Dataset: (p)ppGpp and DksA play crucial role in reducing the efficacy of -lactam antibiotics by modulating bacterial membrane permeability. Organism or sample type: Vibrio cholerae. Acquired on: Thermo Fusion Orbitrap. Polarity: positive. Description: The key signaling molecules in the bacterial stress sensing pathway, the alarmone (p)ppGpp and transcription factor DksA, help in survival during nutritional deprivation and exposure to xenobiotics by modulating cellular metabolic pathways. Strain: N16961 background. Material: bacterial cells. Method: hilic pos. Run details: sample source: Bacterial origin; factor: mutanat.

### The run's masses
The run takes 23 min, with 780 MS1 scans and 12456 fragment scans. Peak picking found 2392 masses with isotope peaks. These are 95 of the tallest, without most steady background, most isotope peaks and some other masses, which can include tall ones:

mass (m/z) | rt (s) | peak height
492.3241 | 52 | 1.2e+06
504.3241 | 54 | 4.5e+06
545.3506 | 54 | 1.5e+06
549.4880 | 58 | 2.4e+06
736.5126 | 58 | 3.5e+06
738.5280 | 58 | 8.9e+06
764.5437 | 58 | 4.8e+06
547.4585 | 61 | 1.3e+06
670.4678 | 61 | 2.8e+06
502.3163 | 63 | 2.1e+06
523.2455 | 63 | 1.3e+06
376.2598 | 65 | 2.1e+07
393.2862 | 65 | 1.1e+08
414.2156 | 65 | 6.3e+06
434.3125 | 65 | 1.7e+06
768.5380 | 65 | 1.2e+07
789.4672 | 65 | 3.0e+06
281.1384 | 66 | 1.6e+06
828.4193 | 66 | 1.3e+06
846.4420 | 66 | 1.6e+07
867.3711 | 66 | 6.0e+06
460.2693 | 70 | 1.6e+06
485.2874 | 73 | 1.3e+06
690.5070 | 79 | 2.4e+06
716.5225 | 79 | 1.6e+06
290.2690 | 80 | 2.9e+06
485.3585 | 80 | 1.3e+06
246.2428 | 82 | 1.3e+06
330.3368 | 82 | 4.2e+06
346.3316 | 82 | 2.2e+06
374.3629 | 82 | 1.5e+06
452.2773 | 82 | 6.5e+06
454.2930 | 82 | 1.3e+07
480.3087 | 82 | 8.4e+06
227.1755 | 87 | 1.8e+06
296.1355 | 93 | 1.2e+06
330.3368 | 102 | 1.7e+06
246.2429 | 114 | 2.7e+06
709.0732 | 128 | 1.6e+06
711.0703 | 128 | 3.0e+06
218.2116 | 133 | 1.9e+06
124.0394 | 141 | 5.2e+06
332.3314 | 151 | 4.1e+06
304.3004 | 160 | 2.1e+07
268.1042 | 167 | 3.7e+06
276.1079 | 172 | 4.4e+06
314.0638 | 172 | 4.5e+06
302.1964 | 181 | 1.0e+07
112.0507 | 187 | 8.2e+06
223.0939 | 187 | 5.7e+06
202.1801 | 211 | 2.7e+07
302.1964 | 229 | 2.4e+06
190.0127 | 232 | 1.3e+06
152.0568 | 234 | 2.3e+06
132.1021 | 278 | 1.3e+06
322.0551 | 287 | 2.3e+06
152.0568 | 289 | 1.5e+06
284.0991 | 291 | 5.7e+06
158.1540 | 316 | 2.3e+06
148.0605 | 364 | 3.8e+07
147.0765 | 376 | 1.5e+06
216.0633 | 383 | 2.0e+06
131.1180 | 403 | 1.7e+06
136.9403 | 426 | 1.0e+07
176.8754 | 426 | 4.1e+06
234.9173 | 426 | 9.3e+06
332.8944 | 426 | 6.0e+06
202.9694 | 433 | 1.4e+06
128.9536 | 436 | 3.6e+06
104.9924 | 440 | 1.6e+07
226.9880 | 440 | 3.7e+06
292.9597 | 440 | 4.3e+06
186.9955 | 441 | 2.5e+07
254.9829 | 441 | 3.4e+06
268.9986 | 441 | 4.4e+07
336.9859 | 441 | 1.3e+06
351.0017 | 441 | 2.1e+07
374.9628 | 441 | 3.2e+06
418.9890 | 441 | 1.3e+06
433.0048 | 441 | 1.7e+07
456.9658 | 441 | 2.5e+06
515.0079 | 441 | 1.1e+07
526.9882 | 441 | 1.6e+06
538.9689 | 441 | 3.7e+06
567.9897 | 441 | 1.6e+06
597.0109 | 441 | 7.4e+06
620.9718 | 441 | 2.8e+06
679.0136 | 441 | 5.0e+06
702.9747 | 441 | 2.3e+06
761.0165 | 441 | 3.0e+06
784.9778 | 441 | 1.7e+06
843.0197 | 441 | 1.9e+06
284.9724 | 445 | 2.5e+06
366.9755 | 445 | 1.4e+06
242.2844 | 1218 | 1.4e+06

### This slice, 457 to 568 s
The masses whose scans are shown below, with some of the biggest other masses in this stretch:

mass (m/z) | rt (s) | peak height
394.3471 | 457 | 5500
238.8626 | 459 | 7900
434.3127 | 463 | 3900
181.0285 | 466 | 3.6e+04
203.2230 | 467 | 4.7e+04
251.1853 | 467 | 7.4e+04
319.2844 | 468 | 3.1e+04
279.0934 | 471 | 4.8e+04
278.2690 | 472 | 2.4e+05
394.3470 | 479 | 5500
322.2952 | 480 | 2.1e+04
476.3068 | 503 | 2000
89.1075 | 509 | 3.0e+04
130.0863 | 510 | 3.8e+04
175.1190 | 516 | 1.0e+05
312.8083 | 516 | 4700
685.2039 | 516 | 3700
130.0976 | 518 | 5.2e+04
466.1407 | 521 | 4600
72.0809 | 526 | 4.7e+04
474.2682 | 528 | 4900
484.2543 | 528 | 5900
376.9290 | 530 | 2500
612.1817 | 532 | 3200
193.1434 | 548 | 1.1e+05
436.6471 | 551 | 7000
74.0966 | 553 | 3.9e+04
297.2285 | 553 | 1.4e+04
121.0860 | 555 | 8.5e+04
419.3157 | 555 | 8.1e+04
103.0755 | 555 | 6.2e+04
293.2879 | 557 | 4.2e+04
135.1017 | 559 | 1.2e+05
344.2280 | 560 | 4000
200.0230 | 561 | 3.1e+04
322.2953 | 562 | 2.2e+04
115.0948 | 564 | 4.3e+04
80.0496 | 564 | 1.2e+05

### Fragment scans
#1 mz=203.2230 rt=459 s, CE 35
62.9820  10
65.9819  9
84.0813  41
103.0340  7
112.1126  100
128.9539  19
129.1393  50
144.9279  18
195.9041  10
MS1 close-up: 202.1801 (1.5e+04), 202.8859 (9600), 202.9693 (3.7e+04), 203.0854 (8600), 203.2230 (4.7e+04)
Composition C10H27N4+; not identified further. A better scan would help confirm this. Some main peaks are unassigned, so the spectrum may be mixed. The spectrum may be mixed.

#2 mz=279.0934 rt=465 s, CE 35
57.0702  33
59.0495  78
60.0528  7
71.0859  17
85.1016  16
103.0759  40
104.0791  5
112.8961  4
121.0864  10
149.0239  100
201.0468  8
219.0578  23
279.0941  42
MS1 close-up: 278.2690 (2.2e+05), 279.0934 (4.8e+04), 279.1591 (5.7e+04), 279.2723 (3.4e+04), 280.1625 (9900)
Tentative composition C18H16OP+. The spectrum may be mixed.

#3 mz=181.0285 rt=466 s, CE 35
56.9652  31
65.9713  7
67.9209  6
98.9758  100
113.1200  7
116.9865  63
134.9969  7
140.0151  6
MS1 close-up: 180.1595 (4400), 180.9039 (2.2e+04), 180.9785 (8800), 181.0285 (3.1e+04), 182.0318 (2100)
Reads as inorganic or metal-containing ion. Confidence 0.80. The spectrum may be mixed.

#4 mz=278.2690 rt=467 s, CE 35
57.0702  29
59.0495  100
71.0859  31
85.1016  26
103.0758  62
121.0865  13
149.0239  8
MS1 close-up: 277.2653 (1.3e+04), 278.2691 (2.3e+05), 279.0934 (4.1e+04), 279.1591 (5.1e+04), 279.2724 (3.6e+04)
Tentatively 1-[2-(2-methoxyethoxy)ethoxy]decane, CCCCCCCCCCOCCOCCOC or a related isomer (C15H32O3, [M+NH4]+). Confidence 0.52. Class: Organooxygen compounds.
Peak formulas, by exact mass: m/z 57.0702 C4H9+; m/z 59.0495 C3H7O+; m/z 71.0859 C5H11+; m/z 85.1016 C6H13+; m/z 103.0758 C5H11O2+; m/z 121.0865 C5H13O3+ loss of C10H23N

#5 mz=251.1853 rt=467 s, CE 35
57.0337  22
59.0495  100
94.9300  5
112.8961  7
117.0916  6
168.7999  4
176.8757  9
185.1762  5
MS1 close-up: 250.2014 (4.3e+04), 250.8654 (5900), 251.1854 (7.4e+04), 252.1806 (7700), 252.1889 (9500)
[M+H]+ of C12H26O5; best candidate, uncertain: Tetrapropylene glycol, CC(O)COC(C)COC(C)COC(C)CO. Confidence 0.53. Class: Organooxygen compounds.
Peak formulas, by exact mass: m/z 57.0337 C3H5O+; m/z 59.0495 C3H7O+ loss of C9H20O4; m/z 117.0916 C6H13O2+ loss of C6H14O3
Ranked candidates for C12H26O5 [M+H]+: Tetrapropylene glycol, CC(O)COC(C)COC(C)COC(C)CO 53%; CC(O)COC(C)COCC(C)OCC(C)O 6%; 1-[2-[2-(2-hydroxypropoxy)propoxy]propoxy]propan-2-ol, CC(O)COCC(C)OCC(C)OCC(C)O 5%; CC(O)COCC(C)OC(C)COCC(C)O 5%; 3-[3-[3-(3-hydroxypropoxy)propoxy]propoxy]propan-1-ol, OCCCOCCCOCCCOCCCO 5%; none of these 26%

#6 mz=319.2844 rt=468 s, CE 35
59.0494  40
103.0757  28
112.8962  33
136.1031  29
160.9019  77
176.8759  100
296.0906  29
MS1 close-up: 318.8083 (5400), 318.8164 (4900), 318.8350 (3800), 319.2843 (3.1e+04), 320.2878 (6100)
Tentative composition C18H39O4+. This ion alone may not settle the call. Some main peaks are unassigned, so the spectrum may be mixed.

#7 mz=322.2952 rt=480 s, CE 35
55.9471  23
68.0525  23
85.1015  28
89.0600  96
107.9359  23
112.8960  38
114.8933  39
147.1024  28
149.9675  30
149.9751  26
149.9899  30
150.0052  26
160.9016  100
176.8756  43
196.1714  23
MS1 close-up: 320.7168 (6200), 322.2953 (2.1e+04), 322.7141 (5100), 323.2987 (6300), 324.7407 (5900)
No confident match or formula.

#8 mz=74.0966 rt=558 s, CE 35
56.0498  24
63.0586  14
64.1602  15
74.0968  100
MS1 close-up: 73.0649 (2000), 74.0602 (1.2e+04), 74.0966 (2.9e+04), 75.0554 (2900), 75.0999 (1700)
Composition C4H12N+; not identified further. A better scan would help confirm this.

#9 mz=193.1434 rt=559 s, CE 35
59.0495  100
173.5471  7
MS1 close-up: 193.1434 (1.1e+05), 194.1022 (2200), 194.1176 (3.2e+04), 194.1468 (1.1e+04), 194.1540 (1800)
Composition C9H21O4+; not identified further. Confidence 0.97.
Peak formulas, by exact mass: m/z 59.0495 C3H7O+ loss of C6H14O3

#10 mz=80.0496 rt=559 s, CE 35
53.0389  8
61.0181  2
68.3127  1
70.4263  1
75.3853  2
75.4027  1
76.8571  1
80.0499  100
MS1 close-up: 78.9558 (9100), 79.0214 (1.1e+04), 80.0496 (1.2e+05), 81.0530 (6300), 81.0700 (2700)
Composition C5H6N+; not identified further. A better scan would help confirm this.

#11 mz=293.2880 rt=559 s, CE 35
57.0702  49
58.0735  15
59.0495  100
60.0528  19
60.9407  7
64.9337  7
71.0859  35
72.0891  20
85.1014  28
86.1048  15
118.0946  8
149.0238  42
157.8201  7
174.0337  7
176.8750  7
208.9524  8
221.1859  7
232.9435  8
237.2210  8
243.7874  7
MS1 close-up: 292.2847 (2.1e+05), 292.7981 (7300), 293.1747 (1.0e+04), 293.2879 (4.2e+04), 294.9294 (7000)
Ion C16H38NO3+, likely [M+NH4]+ of C16H34O3; structure open. The selected precursor is its M+1 isotope peak. Confidence 0.89.

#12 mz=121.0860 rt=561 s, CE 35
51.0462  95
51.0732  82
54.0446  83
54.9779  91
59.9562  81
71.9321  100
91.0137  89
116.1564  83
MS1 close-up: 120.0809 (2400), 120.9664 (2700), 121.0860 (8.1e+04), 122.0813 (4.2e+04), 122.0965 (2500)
Ion C5H13O3+, likely [M+H]+ of C5H12O3; structure open. Some main peaks are unassigned, so the spectrum may be mixed.

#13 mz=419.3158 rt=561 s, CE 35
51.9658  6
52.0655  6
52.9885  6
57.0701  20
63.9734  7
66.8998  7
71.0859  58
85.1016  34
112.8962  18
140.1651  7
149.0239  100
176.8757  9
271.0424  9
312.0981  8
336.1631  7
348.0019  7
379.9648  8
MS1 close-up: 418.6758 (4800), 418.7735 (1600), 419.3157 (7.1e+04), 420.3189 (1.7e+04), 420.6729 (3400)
Ion C26H43O4+, likely [M+H]+ of C26H42O4; structure open. A better scan would help confirm this. Confidence 0.93.
Peak formulas, by exact mass: m/z 57.0701 C4H9+; m/z 71.0859 C5H11+; m/z 85.1016 C6H13+; m/z 149.0239 C8H5O3+

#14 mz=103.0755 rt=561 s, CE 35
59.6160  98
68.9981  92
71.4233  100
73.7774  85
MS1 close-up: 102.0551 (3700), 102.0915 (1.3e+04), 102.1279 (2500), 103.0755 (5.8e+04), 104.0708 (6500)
Composition C5H11O2+; not identified further. A better scan would help confirm this. Some main peaks are unassigned, so the spectrum may be mixed.

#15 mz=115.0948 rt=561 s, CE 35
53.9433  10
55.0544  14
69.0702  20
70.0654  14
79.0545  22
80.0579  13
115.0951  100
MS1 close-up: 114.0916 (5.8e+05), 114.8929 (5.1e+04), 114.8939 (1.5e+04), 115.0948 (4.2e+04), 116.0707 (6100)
[M+H]+ of C6H11NO; best candidate, uncertain: Caprolactam, OC1=NCCCCC1. The selected precursor is its M+1 isotope peak. Confidence 0.68. The spectrum may be mixed.

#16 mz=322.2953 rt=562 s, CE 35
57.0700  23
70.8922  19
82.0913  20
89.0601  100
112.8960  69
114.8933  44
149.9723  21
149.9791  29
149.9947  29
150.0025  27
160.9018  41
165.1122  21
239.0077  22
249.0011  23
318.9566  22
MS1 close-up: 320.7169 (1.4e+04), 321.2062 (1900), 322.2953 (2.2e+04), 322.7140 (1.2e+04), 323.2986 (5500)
Not annotated.

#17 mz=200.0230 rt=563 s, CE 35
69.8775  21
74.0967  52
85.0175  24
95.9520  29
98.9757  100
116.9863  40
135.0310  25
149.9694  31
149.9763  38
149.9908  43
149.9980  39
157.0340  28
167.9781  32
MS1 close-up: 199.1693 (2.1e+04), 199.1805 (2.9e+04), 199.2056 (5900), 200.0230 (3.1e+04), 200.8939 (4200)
Reads as inorganic or metal-containing ion. A better scan would help confirm this. Confidence 0.78.

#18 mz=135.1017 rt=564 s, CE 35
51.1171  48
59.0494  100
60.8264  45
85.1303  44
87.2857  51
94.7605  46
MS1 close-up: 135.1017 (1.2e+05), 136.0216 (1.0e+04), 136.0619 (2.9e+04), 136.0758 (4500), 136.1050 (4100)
Composition C6H15O3+; not identified further. A better scan would help confirm this. Some main peaks are unassigned, so the spectrum may be mixed.

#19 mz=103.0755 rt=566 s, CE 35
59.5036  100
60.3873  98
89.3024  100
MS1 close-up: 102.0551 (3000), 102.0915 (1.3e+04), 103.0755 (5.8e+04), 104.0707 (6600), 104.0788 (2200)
Composition C5H11O2+; not identified further. A better scan would help confirm this. Some main peaks are unassigned, so the spectrum may be mixed.

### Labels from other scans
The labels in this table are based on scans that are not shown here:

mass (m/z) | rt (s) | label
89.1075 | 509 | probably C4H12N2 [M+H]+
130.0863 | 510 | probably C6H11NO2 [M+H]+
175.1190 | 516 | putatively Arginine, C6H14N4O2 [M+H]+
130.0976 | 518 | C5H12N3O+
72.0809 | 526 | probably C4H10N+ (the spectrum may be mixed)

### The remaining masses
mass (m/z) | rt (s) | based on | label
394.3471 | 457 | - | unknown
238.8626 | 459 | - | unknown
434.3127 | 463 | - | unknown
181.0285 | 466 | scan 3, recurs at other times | probably an inorganic or metal-containing ion (perhaps background, or a peak's tail)
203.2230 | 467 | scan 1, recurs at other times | probably C10H27N4+ (the spectrum may be mixed) (perhaps background, or a peak's tail)
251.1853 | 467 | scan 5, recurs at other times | tentatively Tetrapropylene glycol, C12H26O5 [M+H]+, usually a lab contaminant (perhaps background, or a peak's tail)
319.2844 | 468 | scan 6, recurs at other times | tentatively C18H39O4+ (the spectrum may be mixed) (perhaps background, or a peak's tail)
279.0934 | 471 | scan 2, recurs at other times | tentatively C18H16OP+ (the spectrum may be mixed) (perhaps background, or a peak's tail)
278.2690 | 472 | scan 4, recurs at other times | tentatively 1-[2-(2-methoxyethoxy)ethoxy]decane or an isomer, C15H32O3 [M+NH4]+, usually a lab contaminant (perhaps background, or a peak's tail)
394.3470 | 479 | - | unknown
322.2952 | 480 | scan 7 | unknown
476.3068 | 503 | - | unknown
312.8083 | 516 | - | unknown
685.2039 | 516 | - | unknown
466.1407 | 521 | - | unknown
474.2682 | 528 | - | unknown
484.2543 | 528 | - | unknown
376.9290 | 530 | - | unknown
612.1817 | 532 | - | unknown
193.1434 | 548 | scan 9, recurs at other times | C9H21O4+ (perhaps background, or a peak's tail)
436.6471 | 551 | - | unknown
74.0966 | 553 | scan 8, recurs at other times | probably C4H12N+ (perhaps background, or a peak's tail)
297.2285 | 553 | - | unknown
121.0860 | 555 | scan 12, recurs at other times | probably C5H12O3 [M+H]+ (the spectrum may be mixed) (perhaps background, or a peak's tail)
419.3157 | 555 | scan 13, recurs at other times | probably C26H42O4 [M+H]+ (perhaps background, or a peak's tail)
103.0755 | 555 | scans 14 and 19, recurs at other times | probably C5H11O2+ (the spectrum may be mixed) (perhaps background, or a peak's tail)
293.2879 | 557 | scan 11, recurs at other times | perhaps an isotope peak of C16H38NO3+ (perhaps background, or a peak's tail)
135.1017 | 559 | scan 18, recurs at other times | probably C6H15O3+ (the spectrum may be mixed) (perhaps background, or a peak's tail)
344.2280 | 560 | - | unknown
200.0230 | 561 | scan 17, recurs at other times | probably an inorganic or metal-containing ion (perhaps background, or a peak's tail)
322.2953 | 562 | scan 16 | unknown
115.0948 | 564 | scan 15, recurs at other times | perhaps an isotope peak of C6H12NO+ (perhaps background, or a peak's tail)
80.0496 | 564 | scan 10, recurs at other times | probably C5H6N+ (perhaps background, or a peak's tail)